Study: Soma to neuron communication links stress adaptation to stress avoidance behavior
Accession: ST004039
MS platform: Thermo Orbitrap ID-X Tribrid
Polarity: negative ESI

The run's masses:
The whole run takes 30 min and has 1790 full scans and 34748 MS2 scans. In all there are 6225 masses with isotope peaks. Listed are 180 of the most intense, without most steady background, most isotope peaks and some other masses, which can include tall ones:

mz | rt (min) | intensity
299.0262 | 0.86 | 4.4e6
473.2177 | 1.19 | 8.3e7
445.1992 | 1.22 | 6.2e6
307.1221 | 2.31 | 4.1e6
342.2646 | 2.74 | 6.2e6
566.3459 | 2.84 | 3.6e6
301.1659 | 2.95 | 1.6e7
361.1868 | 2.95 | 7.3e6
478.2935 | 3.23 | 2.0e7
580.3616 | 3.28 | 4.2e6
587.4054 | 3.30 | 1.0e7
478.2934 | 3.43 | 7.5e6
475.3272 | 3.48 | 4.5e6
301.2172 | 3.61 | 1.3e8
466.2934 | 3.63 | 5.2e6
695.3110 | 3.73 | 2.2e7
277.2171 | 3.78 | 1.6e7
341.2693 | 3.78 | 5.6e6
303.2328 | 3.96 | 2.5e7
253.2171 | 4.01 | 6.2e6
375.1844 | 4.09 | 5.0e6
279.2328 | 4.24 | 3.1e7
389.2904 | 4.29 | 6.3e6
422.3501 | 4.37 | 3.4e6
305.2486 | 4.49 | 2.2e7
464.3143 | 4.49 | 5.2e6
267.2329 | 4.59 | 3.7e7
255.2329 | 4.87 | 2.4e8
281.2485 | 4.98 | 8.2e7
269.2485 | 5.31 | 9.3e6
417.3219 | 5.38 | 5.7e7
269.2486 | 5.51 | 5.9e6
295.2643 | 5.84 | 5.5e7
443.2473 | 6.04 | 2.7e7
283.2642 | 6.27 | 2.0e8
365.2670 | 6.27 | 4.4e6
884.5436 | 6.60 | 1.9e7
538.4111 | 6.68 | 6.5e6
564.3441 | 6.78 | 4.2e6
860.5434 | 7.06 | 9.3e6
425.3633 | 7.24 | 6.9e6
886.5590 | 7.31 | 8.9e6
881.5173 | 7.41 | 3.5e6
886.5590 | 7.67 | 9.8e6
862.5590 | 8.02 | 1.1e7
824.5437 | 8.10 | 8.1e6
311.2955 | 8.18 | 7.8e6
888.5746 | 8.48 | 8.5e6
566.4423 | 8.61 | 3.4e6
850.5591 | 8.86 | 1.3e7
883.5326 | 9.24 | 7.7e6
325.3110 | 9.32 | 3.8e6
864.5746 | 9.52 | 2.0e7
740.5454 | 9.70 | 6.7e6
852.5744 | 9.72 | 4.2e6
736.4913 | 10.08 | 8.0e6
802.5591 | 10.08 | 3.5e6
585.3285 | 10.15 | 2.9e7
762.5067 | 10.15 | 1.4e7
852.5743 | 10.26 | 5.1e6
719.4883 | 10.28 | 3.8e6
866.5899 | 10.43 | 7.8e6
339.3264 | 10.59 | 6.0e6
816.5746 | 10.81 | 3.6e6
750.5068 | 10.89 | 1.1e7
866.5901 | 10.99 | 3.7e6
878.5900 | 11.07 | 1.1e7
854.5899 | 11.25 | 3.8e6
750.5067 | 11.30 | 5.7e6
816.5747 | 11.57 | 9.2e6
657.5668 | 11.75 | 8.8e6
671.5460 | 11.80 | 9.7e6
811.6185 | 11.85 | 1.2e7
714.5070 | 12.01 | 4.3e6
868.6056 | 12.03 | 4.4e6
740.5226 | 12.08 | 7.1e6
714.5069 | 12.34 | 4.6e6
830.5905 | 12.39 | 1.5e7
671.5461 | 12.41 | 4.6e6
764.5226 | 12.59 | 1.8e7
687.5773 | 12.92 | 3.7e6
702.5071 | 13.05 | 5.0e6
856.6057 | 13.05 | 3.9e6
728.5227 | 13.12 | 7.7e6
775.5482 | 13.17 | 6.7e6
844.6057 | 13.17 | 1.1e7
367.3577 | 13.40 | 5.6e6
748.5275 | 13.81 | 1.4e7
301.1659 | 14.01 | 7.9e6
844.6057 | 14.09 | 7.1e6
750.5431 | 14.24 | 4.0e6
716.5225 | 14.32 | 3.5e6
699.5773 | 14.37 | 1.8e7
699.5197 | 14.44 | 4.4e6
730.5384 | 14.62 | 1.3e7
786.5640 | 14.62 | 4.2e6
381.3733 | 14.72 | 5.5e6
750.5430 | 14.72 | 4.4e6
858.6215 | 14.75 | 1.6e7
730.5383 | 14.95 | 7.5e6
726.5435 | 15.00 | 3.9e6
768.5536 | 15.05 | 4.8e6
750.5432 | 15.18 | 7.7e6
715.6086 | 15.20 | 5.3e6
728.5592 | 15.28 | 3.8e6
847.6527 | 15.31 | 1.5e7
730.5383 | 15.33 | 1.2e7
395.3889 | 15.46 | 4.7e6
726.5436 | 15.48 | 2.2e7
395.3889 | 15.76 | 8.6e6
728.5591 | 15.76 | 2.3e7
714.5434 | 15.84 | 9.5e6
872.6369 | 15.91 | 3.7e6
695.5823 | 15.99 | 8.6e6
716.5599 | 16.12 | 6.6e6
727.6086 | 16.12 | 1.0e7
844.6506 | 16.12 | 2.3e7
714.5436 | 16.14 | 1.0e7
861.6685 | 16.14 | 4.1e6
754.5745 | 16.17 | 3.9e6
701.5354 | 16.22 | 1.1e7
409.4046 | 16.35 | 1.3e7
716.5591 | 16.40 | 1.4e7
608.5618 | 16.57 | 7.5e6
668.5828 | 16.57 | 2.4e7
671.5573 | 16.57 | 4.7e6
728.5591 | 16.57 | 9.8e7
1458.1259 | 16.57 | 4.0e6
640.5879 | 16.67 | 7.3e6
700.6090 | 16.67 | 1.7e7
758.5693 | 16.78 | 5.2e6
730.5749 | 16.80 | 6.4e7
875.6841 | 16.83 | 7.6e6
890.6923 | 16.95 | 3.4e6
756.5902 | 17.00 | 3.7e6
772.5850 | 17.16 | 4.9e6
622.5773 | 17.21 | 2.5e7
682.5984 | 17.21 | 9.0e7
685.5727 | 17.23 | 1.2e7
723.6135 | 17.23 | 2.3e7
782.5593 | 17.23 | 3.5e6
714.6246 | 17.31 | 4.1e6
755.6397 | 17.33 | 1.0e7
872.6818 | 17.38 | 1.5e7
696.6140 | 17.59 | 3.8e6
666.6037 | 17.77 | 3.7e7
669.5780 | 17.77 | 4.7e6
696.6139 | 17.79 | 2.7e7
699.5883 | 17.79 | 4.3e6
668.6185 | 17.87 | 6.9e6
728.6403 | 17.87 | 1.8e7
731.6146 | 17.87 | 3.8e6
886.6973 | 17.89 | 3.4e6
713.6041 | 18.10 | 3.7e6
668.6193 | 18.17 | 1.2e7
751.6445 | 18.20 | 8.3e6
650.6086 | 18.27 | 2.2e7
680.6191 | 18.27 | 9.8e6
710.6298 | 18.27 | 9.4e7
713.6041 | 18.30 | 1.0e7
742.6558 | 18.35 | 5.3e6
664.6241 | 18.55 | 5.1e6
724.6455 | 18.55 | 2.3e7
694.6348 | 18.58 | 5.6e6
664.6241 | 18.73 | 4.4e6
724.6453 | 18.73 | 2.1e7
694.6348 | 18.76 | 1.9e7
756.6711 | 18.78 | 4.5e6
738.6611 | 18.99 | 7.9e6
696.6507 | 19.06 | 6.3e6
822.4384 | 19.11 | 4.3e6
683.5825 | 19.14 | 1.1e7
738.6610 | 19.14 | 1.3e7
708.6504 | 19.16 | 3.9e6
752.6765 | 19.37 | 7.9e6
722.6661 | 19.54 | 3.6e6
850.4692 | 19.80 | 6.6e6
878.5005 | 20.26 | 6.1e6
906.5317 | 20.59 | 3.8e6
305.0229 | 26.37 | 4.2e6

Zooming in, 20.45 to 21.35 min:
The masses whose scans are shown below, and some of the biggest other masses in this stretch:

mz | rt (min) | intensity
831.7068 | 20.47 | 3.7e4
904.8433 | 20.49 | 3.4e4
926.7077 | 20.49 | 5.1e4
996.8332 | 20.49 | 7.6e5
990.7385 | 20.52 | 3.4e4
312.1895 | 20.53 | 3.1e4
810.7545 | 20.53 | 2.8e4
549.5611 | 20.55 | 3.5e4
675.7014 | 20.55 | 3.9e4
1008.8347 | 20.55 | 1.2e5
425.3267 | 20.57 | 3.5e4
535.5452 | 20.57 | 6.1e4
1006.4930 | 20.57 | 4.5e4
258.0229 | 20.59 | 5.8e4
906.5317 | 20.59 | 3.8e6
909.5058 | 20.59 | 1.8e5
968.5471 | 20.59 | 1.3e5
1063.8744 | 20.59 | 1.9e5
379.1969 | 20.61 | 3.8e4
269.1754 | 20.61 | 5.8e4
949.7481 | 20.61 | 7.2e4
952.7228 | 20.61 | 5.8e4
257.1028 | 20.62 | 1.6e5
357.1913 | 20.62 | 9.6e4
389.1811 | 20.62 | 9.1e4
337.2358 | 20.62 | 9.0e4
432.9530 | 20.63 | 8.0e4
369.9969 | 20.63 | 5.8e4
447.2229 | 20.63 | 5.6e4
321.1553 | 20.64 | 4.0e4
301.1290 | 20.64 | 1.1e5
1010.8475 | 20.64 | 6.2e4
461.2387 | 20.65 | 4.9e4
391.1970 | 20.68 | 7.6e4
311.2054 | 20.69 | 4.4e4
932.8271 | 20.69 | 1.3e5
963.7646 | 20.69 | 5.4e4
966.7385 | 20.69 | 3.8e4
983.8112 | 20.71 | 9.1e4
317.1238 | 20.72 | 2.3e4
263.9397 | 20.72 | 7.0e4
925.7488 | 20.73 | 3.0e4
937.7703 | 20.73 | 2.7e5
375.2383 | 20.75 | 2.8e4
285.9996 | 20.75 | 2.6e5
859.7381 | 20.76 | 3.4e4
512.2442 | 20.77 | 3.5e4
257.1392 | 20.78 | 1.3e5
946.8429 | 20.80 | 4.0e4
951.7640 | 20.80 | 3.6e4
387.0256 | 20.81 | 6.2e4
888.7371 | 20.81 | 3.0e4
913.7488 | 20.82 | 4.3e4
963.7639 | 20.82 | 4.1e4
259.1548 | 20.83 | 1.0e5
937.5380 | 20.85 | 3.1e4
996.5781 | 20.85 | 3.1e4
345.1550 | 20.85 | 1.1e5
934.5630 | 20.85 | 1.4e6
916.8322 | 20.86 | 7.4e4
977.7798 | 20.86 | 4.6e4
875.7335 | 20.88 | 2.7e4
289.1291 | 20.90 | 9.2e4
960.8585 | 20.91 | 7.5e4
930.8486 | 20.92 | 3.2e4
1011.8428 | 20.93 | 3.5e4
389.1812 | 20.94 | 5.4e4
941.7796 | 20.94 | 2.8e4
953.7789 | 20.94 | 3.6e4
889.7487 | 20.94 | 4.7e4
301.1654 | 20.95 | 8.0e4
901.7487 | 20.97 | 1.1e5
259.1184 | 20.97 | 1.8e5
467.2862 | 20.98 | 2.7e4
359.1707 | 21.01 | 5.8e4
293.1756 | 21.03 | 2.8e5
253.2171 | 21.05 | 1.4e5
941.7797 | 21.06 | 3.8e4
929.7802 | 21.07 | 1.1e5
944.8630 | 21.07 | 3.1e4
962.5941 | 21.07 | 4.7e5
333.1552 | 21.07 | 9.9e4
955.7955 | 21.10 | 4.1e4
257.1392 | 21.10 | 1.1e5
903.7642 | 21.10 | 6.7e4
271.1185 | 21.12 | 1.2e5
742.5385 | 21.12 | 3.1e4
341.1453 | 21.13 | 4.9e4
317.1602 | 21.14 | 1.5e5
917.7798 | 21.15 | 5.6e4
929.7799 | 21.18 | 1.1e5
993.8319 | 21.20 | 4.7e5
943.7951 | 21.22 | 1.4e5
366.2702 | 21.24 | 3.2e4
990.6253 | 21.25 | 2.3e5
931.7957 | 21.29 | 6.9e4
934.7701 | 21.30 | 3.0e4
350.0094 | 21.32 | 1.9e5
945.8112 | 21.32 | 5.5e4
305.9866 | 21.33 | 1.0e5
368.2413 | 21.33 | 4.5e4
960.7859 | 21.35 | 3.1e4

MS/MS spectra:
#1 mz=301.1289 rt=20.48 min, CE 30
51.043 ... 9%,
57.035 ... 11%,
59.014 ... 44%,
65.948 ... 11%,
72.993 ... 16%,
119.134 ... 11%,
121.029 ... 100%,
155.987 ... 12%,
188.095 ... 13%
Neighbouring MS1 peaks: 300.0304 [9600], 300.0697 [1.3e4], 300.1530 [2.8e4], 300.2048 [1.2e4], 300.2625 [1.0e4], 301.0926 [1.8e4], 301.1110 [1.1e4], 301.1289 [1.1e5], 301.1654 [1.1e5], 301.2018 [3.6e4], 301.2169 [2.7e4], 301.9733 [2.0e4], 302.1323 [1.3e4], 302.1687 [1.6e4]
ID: Ion formula C14H21O7-; adduct and structure open. This scan alone may not settle the call. Estimated probability 0.94. The spectrum may be mixed.
Fragment ions:
121.029 = C7H5O2- (C7H16O5 lost)
72.993 = C2HO3-
59.014 = C2H3O2-
57.035 = C3H5O-

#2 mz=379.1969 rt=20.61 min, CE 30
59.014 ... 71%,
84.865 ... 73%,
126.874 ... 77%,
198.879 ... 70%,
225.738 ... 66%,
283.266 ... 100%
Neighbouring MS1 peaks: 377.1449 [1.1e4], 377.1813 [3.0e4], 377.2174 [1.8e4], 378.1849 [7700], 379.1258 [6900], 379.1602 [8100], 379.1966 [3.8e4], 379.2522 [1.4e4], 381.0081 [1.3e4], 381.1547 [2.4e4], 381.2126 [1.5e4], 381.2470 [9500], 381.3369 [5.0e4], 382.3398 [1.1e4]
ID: Tentative composition C17H31O9-. Another ion of the same compound would help confirm this. Much of the strong signal is not assigned to this ion.

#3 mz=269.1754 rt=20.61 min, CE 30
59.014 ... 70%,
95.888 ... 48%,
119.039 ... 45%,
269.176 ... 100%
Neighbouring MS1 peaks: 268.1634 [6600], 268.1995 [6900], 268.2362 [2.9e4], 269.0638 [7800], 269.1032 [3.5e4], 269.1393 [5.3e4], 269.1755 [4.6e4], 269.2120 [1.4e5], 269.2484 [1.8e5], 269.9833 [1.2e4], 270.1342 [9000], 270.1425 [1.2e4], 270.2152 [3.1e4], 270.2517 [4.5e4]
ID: Ion formula C15H25O4-; adduct and structure open. The spectrum may be mixed.

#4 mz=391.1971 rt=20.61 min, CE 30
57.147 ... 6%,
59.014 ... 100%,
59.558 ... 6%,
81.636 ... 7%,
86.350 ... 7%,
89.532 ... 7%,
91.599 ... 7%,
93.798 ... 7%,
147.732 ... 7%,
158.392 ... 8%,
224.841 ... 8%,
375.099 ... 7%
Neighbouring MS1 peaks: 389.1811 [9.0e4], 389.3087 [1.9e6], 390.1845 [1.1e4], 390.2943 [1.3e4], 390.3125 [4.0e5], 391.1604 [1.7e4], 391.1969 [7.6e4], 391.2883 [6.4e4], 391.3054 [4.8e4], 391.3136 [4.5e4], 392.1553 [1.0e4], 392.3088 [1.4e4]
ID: Tentative composition C18H31O9-. Estimated probability 0.64. The spectrum may be mixed.
Fragment ions:
59.014 = C2H3O2-

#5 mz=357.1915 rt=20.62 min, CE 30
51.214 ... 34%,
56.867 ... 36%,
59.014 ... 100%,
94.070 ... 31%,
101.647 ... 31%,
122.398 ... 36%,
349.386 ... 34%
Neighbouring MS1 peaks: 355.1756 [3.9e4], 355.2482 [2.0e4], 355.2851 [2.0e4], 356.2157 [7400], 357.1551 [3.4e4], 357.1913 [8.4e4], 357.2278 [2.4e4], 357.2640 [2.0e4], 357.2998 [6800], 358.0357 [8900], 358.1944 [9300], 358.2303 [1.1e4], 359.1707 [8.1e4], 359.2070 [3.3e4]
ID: Tentative composition C18H29O7-. Much of the strong signal is not assigned to this ion.

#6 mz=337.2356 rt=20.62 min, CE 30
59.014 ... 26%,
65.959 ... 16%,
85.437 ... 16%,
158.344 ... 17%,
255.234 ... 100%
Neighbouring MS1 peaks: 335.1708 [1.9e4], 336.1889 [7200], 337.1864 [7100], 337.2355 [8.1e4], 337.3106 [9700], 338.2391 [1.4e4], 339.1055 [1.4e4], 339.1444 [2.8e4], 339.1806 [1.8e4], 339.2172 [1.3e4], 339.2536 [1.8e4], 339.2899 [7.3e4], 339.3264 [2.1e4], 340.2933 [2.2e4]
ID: Ion C18H34NaO4-, likely [M-H+HCOONa]- of C17H34O2; structure open. Another ion of the same compound would help confirm this. Estimated probability 0.89.
Fragment ions:
255.234 = C16H31O2- (C2H3NaO2 lost)
59.014 = C2H3O2-

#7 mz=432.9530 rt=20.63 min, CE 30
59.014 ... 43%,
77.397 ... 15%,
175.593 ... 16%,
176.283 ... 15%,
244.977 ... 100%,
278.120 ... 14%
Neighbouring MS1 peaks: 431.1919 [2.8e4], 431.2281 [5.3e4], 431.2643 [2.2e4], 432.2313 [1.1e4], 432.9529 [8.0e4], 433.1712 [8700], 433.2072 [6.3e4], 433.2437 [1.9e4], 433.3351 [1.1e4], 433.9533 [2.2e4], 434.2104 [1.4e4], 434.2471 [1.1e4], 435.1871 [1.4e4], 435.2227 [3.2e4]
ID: Reads as inorganic or metal-containing ion. This scan alone may not settle the call. Estimated probability 0.78. The spectrum may be mixed.

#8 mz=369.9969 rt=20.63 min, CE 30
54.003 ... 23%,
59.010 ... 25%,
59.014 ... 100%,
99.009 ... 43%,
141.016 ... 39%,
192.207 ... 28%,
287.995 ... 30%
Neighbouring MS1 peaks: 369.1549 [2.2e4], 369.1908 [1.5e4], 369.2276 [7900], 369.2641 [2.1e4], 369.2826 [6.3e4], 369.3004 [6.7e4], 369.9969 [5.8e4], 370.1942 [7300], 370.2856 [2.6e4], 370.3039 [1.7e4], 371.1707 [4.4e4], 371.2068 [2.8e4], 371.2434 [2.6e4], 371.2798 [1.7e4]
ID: [M-H]- of C13H7F6NO3S; a weak lead is Batabulin, COc1ccc(NS(=O)(=O)c2c(F)c(F)c(F)c(F)c2F)cc1F or something close to it. This scan alone may not settle the call. Estimated probability 0.50. The spectrum may be mixed.
Chance of each structure for C13H7F6NO3S [M-H]-:
Batabulin, COc1ccc(NS(=O)(=O)c2c(F)c(F)c(F)c(F)c2F)cc1F, p=26%
other, p=74%
Fragment ions:
287.995 = C11H5F3NO3S- (C2HF3 lost)
59.014 = C2H3O2-

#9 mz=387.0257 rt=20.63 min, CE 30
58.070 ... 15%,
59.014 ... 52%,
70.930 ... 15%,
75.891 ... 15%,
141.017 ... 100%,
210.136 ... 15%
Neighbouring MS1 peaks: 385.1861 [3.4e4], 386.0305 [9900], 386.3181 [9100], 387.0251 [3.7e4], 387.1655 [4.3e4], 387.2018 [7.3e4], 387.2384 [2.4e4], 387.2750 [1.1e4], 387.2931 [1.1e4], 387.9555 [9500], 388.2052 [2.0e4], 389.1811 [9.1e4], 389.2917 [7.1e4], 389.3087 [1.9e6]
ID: Probably not a sample metabolite as such: salt cluster ion, C10H15O10Na4-. This scan alone may not settle the call. Estimated probability 0.83. The spectrum may be mixed.

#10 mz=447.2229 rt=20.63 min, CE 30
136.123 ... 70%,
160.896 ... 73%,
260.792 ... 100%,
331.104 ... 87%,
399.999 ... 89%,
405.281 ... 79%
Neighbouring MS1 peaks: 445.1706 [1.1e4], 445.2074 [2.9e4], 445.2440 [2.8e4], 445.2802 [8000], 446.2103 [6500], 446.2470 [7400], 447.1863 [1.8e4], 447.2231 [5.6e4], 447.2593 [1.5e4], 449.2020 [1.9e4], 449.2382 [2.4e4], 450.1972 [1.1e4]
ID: Tentative composition C21H35O10-. Much of the strong signal is not assigned to this ion.

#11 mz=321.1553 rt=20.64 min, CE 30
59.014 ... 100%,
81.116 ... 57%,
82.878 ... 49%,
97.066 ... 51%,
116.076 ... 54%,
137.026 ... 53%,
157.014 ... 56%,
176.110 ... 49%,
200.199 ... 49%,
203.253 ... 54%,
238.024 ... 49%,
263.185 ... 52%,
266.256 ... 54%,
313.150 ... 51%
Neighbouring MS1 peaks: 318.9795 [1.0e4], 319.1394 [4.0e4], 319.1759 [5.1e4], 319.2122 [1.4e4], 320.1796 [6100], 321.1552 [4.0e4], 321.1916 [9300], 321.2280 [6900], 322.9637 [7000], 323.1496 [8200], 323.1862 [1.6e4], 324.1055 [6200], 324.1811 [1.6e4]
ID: Tentative composition C14H25O8-. Much of the strong signal is not assigned to this ion.

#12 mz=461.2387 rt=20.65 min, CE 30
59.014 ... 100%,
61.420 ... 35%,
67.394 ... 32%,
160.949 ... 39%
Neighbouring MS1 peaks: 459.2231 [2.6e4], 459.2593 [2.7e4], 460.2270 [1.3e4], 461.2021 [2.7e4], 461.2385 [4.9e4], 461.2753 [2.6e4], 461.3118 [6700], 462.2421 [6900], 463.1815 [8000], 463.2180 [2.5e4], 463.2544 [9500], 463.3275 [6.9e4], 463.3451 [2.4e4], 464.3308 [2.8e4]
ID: Tentative composition C22H37O10-. This scan alone may not settle the call. Much of the strong signal is not assigned to this ion. The spectrum may be mixed.

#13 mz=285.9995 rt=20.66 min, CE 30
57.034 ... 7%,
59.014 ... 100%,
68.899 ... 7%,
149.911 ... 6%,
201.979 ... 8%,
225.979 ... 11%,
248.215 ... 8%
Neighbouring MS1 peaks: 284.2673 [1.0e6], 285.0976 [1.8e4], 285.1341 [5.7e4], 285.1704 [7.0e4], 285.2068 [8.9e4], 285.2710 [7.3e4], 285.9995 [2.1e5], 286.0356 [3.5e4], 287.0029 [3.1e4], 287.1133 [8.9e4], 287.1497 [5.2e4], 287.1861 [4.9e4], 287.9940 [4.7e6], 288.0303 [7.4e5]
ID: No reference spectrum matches. Formula candidates: C6H10ClN3O6P- 0.26; C5H10N3O7P2- 0.16; C14H8NO2S2- 0.11. The spectrum may be mixed.

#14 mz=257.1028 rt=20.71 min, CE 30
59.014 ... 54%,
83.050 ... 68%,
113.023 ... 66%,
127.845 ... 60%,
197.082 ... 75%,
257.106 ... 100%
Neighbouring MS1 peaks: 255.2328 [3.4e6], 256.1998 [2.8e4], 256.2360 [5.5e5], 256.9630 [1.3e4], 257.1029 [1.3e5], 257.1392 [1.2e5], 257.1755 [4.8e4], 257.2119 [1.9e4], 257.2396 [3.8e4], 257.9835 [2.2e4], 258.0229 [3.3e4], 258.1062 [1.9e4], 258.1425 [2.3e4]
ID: Ion formula C12H17O6-; adduct and structure open. Estimated probability 0.94.
Fragment ions:
257.106 = precursor
197.082 = C10H13O4- (C2H4O2 lost)
83.050 = C5H7O- (C7H10O5 lost)
59.014 = C2H3O2- (C10H14O4 lost)

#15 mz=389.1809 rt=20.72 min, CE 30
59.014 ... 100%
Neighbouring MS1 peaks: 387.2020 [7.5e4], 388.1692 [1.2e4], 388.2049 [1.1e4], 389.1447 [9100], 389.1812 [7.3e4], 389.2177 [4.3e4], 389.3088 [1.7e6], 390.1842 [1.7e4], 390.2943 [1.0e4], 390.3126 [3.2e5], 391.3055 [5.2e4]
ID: Ion formula C18H29O9-; adduct and structure open. Estimated probability 0.90.
Fragment ions:
59.014 = C2H3O2-

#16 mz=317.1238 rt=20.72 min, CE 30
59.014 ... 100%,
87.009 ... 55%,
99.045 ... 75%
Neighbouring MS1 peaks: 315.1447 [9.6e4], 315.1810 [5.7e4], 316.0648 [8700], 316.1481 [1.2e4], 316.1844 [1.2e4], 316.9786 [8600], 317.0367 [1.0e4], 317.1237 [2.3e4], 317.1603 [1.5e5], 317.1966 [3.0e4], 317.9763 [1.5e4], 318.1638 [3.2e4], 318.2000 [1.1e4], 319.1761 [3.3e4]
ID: Ion formula C14H21O8-; adduct and structure open. Estimated probability 0.95.
Fragment ions:
99.045 = C5H7O2-
87.009 = C3H3O3-
59.014 = C2H3O2-

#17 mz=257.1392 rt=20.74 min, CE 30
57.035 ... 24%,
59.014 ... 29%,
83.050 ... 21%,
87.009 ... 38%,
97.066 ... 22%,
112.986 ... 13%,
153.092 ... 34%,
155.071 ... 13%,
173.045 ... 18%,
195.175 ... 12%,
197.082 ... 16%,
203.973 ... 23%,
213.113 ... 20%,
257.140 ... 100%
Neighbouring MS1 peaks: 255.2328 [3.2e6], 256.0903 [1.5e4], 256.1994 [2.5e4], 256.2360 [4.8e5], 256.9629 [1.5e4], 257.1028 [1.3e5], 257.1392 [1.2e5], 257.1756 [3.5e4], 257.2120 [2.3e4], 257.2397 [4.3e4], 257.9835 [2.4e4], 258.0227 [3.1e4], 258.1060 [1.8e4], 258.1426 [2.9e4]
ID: Ion formula C13H21O5-; adduct and structure open. Estimated probability 0.91.
Fragment ions:
257.140 = precursor
213.113 = C11H17O4- (C2H4O lost)
197.082 = C10H13O4- (C3H8O lost)
173.045 = C7H9O5- (C6H12 lost)
155.071 = C8H11O3- (C5H10O2 lost)
153.092 = C9H13O2- (C4H8O3 lost)
97.066 = C6H9O- (C7H12O4 lost)
87.009 = C3H3O3- (C10H18O2 lost)
83.050 = C5H7O- (C8H14O4 lost)
59.014 = C2H3O2- (C11H18O3 lost)
57.035 = C3H5O-

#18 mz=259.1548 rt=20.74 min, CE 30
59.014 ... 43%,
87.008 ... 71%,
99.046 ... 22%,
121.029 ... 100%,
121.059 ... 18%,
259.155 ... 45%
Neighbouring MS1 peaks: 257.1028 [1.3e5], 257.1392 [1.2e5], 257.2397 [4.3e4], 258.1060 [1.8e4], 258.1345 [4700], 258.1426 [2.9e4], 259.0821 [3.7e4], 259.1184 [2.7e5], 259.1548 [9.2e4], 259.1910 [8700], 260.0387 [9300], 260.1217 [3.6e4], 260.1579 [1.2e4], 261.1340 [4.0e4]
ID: Ion formula C13H23O5-; adduct and structure open. Estimated probability 0.96.
Fragment ions:
259.155 = precursor
121.029 = C7H5O2-
99.046 = C5H7O2- (C8H16O3 lost)
87.008 = C3H3O3- (C10H20O2 lost)
59.014 = C2H3O2-

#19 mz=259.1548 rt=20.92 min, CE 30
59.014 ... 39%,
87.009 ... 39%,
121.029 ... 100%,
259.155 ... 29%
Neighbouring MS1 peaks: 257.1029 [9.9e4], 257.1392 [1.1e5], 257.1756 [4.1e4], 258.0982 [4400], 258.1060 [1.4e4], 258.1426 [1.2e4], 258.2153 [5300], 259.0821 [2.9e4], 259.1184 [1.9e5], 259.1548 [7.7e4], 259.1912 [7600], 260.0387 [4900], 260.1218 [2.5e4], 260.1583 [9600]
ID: Ion formula C13H23O5-; adduct and structure open. Estimated probability 0.99.
Fragment ions:
259.155 = precursor
121.029 = C7H5O2-
87.009 = C3H3O3- (C10H20O2 lost)
59.014 = C2H3O2-

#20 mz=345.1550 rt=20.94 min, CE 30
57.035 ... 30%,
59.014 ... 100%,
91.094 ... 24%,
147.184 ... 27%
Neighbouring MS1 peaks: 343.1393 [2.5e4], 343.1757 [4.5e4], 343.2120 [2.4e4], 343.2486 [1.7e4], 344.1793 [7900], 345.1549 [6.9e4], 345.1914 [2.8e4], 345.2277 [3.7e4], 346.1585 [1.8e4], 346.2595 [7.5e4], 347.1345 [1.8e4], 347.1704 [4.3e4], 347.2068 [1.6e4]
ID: Ion formula C16H25O8-; adduct and structure open. Estimated probability 0.91.
Fragment ions:
59.014 = C2H3O2-
57.035 = C3H5O-

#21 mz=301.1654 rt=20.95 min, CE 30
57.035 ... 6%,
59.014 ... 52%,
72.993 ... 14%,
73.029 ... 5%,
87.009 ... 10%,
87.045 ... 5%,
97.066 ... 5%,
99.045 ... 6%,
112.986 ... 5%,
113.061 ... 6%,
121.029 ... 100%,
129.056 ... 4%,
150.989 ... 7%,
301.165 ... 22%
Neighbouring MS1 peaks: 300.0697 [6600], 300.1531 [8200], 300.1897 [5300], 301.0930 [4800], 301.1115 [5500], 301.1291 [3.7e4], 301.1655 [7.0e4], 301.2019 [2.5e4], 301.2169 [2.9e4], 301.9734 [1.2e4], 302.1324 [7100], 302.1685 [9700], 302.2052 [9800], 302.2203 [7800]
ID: Ion formula C15H25O6-; adduct and structure open. Estimated probability 0.96.
Fragment ions:
301.165 = precursor
121.029 = C7H5O2-
113.061 = C6H9O2- (C9H16O4 lost)
99.045 = C5H7O2-
97.066 = C6H9O-
87.045 = C4H7O2-
87.009 = C3H3O3-
73.029 = C3H5O2-
72.993 = C2HO3-
59.014 = C2H3O2-
57.035 = C3H5O-

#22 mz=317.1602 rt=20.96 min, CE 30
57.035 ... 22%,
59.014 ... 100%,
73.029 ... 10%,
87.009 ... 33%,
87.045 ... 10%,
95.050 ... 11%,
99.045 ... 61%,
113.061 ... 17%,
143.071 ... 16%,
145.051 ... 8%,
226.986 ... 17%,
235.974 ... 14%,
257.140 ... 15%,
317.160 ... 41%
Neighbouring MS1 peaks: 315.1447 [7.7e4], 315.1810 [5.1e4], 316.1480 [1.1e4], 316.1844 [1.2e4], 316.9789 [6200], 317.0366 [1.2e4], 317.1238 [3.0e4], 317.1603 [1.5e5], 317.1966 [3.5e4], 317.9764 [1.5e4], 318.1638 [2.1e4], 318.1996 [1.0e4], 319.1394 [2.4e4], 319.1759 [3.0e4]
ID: Tentative composition C15H25O7-. Estimated probability 0.58.
Fragment ions:
317.160 = precursor
257.140 = C13H21O5- (C2H4O2 lost)
145.051 = C6H9O4- (C9H16O3 lost)
143.071 = C7H11O3- (C8H14O4 lost)
113.061 = C6H9O2-
99.045 = C5H7O2-
95.050 = C6H7O-
87.045 = C4H7O2-
87.009 = C3H3O3-
73.029 = C3H5O2-
59.014 = C2H3O2-
57.035 = C3H5O-

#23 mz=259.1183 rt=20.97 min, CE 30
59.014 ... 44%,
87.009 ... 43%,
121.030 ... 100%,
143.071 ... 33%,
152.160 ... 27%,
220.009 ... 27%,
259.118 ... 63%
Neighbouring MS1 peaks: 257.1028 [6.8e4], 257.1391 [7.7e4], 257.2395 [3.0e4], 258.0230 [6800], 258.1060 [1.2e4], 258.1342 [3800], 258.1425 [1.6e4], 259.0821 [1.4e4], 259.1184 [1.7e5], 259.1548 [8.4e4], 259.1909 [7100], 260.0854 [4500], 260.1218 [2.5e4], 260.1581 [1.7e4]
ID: Ion formula C12H19O6-; adduct and structure open. Estimated probability 0.99.
Fragment ions:
259.118 = precursor
143.071 = C7H11O3- (C5H8O3 lost)
121.030 = C7H5O2-
87.009 = C3H3O3- (C9H16O3 lost)
59.014 = C2H3O2-

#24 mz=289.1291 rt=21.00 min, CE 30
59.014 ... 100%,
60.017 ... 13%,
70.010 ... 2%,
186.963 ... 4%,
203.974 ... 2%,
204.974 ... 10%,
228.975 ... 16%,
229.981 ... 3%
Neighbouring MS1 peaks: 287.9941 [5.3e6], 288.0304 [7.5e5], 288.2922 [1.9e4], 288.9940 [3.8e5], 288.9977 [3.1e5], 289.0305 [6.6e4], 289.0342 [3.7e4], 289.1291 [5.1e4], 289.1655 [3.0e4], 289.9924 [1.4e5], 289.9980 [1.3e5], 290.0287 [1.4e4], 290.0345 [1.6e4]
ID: Ion formula C13H21O7-; adduct and structure open. Another ion of the same compound would help confirm this. Estimated probability 0.91.
Fragment ions:
59.014 = C2H3O2-

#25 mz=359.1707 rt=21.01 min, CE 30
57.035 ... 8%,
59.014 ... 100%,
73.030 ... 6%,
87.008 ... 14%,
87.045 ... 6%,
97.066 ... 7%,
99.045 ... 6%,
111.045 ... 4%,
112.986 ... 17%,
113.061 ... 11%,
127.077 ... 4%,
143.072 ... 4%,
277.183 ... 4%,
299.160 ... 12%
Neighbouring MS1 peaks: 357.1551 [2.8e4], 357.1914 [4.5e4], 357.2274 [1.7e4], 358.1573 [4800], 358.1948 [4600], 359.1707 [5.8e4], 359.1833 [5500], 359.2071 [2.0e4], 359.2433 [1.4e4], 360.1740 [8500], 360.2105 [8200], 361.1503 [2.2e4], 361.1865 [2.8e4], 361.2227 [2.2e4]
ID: Ion formula C17H27O8-; adduct and structure open. Estimated probability 0.99.
Fragment ions:
143.072 = C7H11O3-
113.061 = C6H9O2-
111.045 = C6H7O2-
99.045 = C5H7O2-
97.066 = C6H9O-
87.045 = C4H7O2-
87.008 = C3H3O3-
73.030 = C3H5O2-
59.014 = C2H3O2-
57.035 = C3H5O-

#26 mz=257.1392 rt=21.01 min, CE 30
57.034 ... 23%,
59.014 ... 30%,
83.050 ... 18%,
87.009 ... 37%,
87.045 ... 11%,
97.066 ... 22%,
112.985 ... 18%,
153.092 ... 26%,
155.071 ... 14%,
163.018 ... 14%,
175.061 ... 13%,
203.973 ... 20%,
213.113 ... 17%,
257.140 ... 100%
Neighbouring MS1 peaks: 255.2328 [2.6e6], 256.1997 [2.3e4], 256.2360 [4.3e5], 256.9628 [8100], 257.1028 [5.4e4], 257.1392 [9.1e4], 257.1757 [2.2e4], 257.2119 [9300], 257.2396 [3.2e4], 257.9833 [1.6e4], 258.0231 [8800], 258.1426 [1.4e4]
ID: Ion formula C13H21O5-; adduct and structure open. Estimated probability 0.91.
Fragment ions:
257.140 = precursor
213.113 = C11H17O4- (C2H4O lost)
175.061 = C7H11O5- (C6H10 lost)
155.071 = C8H11O3- (C5H10O2 lost)
153.092 = C9H13O2- (C4H8O3 lost)
97.066 = C6H9O- (C7H12O4 lost)
87.045 = C4H7O2- (C9H14O3 lost)
87.009 = C3H3O3- (C10H18O2 lost)
83.050 = C5H7O- (C8H14O4 lost)
59.014 = C2H3O2- (C11H18O3 lost)
57.034 = C3H5O-

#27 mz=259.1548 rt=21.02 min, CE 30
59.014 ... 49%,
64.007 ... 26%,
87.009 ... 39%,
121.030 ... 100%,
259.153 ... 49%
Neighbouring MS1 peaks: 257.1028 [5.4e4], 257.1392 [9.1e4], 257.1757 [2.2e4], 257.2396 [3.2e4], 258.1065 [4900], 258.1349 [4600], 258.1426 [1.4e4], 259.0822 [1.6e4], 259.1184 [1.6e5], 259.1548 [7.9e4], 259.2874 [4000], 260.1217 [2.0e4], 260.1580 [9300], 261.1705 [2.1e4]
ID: Ion formula C13H23O5-; adduct and structure open. Estimated probability 0.99.
Fragment ions:
259.153 = precursor
121.030 = C7H5O2-
87.009 = C3H3O3- (C10H20O2 lost)
59.014 = C2H3O2-

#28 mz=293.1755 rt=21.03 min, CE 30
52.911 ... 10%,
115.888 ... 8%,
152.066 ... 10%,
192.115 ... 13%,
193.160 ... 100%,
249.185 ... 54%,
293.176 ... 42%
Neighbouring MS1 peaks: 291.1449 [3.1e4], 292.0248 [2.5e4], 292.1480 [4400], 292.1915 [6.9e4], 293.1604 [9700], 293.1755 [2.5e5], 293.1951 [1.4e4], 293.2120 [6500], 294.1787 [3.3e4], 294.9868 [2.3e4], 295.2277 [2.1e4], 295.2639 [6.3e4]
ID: Ion C17H25O4-, likely [M-H]- of C17H26O4; structure open. Estimated probability 0.80.
Fragment ions:
293.176 = precursor
249.185 = C16H25O2- (CO2 lost)
193.160 = C13H21O- (C4H4O3 lost)
192.115 = C12H16O2-•

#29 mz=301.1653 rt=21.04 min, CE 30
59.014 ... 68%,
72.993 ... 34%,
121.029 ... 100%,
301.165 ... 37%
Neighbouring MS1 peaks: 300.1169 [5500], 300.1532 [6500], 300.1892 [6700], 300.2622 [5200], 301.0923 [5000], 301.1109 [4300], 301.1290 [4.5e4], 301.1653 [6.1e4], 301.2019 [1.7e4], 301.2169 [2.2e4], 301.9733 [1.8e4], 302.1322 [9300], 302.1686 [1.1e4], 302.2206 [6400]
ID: Ion formula C15H25O6-; adduct and structure open. Estimated probability 0.96.
Fragment ions:
301.165 = precursor
121.029 = C7H5O2-
72.993 = C2HO3-
59.014 = C2H3O2-

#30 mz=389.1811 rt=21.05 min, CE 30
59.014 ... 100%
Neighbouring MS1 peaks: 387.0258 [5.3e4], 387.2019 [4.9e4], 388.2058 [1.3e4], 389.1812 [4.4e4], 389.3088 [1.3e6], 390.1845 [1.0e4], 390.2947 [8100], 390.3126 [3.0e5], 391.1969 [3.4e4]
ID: Ion formula C18H29O9-; adduct and structure open. Estimated probability 0.93.
Fragment ions:
59.014 = C2H3O2-

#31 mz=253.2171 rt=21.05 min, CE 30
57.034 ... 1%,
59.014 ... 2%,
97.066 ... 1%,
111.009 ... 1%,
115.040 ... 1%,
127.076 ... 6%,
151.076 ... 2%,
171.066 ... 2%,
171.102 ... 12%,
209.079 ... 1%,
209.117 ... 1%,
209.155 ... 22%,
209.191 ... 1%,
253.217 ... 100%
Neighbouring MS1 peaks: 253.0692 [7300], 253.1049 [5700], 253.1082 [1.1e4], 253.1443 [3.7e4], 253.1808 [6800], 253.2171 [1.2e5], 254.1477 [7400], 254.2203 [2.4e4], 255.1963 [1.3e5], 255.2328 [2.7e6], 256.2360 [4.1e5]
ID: Ion C16H29O2-, likely [M-H]- of C16H30O2; structure open. Estimated probability 0.96. Class: Fatty Acyls.
Fragment ions:
253.217 = precursor
209.191 = C14H25O- (C2H4O lost)
209.155 = C13H21O2- (C3H8 lost)
127.076 = C7H11O2- (C9H18 lost)
97.066 = C6H9O- (C10H20O lost)
59.014 = C2H3O2- (C14H26 lost)
57.034 = C3H5O- (C13H24O lost)

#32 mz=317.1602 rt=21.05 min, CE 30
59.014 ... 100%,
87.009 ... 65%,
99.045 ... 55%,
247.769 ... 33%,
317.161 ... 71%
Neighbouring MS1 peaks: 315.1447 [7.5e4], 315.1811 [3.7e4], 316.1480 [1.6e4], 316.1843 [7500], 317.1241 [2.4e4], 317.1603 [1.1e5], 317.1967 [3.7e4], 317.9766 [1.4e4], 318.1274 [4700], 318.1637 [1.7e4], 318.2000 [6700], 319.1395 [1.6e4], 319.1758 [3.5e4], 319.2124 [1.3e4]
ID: Ion formula C15H25O7-; adduct and structure open. Estimated probability 0.94.
Fragment ions:
317.161 = precursor
99.045 = C5H7O2-
87.009 = C3H3O3-
59.014 = C2H3O2-

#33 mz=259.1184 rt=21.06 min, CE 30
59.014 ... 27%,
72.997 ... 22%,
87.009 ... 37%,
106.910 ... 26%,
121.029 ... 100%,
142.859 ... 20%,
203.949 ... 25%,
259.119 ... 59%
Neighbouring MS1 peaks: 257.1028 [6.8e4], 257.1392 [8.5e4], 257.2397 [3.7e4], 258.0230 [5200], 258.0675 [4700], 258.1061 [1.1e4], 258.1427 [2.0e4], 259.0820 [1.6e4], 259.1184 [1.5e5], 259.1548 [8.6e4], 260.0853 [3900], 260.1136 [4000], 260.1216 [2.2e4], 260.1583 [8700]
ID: Ion formula C12H19O6-; adduct and structure open. Estimated probability 0.94.
Fragment ions:
259.119 = precursor
121.029 = C7H5O2-
87.009 = C3H3O3- (C9H16O3 lost)
59.014 = C2H3O2-

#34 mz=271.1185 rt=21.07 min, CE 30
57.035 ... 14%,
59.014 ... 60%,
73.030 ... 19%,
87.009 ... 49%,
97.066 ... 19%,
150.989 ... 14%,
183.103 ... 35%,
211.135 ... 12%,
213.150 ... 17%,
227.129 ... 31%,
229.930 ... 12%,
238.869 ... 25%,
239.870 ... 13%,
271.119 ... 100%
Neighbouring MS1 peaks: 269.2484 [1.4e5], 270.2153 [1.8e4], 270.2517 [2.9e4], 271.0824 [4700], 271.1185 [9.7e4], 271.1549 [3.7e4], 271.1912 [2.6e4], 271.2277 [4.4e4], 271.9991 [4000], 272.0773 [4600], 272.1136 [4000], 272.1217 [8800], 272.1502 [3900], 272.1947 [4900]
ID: Ion formula C13H19O6-; adduct and structure open. Estimated probability 0.97.
Fragment ions:
271.119 = precursor
227.129 = C12H19O4- (CO2 lost)
183.103 = C10H15O3- (C3H4O3 lost)
97.066 = C6H9O- (C7H10O5 lost)
87.009 = C3H3O3- (C10H16O3 lost)
73.030 = C3H5O2- (C10H14O4 lost)
59.014 = C2H3O2-
57.035 = C3H5O-

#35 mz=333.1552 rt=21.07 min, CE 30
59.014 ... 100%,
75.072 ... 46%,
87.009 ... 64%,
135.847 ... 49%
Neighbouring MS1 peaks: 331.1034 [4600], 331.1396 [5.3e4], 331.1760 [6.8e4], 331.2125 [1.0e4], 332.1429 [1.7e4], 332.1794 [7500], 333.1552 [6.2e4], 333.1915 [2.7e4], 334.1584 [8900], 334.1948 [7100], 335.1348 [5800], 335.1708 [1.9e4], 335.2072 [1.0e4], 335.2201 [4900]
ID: Ion formula C15H25O8-; adduct and structure open. Estimated probability 0.91.
Fragment ions:
87.009 = C3H3O3-
59.014 = C2H3O2-

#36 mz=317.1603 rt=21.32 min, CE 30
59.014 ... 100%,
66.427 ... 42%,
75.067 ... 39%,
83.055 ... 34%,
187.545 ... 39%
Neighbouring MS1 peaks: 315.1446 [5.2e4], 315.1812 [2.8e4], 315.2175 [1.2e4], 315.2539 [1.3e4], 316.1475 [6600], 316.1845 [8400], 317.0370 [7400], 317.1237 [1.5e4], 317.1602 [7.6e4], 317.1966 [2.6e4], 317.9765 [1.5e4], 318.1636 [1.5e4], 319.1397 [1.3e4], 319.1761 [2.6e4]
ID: Ion formula C15H25O7-; adduct and structure open. This scan alone may not settle the call.

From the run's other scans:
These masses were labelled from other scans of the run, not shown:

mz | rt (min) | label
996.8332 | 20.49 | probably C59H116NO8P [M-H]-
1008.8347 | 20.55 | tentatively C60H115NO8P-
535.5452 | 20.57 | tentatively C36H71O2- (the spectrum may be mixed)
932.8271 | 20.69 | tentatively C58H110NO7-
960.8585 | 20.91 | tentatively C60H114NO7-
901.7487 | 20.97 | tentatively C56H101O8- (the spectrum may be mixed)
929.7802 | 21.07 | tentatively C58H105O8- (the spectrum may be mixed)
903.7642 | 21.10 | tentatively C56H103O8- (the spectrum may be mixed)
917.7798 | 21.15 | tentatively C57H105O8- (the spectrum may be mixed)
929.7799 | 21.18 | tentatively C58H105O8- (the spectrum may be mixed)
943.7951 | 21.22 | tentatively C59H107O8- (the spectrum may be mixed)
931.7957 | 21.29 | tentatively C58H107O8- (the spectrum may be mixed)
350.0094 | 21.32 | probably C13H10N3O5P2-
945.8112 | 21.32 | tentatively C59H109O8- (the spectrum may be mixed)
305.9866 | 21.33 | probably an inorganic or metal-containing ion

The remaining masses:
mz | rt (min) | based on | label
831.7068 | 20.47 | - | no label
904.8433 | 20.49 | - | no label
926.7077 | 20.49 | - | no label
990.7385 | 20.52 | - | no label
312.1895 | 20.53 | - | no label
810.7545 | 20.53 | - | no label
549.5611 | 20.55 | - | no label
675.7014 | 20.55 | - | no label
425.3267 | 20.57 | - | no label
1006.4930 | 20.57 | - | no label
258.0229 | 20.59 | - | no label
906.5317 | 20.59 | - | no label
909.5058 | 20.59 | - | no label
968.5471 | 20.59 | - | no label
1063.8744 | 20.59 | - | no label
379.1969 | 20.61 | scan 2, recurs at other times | tentatively C17H31O9- (the spectrum may be mixed) (perhaps background, or a peak's tail)
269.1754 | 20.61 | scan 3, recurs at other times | probably C15H25O4- (the spectrum may be mixed) (perhaps background, or a peak's tail)
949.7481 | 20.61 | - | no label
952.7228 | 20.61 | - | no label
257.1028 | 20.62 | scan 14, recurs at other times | C12H17O6- (perhaps background, or a peak's tail)
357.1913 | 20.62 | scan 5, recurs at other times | tentatively C18H29O7- (the spectrum may be mixed) (perhaps background, or a peak's tail)
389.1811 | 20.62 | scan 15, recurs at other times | C18H29O9- (perhaps background, or a peak's tail)
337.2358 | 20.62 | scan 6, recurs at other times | probably C17H34O2 [M-H+HCOONa]- (perhaps background, or a peak's tail)
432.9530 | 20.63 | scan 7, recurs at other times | probably an inorganic or metal-containing ion (perhaps background, or a peak's tail)
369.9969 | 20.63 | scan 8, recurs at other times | tentatively Batabulin or an isomer, C13H7F6NO3S [M-H]- (the spectrum may be mixed) (perhaps background, or a peak's tail)
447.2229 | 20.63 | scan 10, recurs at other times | tentatively C21H35O10- (the spectrum may be mixed) (perhaps background, or a peak's tail)
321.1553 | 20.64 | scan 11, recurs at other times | tentatively C14H25O8- (the spectrum may be mixed) (perhaps background, or a peak's tail)
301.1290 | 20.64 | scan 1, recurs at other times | probably C14H21O7- (the spectrum may be mixed) (perhaps background, or a peak's tail)
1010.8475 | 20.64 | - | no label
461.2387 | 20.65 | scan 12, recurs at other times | tentatively C22H37O10- (the spectrum may be mixed) (perhaps background, or a peak's tail)
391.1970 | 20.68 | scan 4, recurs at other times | tentatively C18H31O9- (the spectrum may be mixed) (perhaps background, or a peak's tail)
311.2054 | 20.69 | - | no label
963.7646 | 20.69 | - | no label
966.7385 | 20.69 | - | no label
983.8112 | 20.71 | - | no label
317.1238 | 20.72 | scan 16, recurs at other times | C14H21O8- (perhaps background, or a peak's tail)
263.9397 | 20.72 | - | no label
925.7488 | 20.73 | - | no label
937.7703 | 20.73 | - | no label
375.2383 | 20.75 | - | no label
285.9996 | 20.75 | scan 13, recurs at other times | no label (perhaps background, or a peak's tail)
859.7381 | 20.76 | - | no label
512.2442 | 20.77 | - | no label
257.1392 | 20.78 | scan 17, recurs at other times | C13H21O5- (perhaps background, or a peak's tail)
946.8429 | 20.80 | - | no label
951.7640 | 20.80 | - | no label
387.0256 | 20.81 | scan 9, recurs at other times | probably a salt cluster ion (perhaps background, or a peak's tail)
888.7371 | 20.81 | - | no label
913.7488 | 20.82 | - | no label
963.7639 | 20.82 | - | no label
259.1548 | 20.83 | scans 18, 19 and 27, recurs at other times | C13H23O5- (perhaps background, or a peak's tail)
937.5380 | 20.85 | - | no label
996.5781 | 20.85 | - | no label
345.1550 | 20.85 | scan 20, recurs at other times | C16H25O8- (perhaps background, or a peak's tail)
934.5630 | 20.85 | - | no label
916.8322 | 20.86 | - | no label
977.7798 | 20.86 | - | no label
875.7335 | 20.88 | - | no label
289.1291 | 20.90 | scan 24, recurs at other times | probably C13H21O7- (perhaps background, or a peak's tail)
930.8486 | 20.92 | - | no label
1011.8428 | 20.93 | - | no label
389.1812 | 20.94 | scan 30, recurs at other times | C18H29O9- (perhaps background, or a peak's tail)
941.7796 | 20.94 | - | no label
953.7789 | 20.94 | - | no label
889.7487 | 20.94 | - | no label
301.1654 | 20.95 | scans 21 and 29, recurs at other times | C15H25O6- (perhaps background, or a peak's tail)
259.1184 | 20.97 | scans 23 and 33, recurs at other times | C12H19O6- (perhaps background, or a peak's tail)
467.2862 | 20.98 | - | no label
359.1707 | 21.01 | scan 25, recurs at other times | C17H27O8- (perhaps background, or a peak's tail)
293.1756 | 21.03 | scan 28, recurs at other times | probably C17H26O4 [M-H]- (perhaps background, or a peak's tail)
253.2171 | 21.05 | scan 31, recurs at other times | probably C16H30O2 [M-H]- (perhaps background, or a peak's tail)
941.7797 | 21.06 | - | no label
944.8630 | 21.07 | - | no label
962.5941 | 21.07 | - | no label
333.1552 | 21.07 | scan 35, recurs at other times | C15H25O8- (perhaps background, or a peak's tail)
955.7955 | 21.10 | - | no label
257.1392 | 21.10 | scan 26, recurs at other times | C13H21O5- (perhaps background, or a peak's tail)
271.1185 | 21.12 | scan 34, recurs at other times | C13H19O6- (perhaps background, or a peak's tail)
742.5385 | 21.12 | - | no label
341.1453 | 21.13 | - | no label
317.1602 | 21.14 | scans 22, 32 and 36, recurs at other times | tentatively C15H25O7- (perhaps background, or a peak's tail)
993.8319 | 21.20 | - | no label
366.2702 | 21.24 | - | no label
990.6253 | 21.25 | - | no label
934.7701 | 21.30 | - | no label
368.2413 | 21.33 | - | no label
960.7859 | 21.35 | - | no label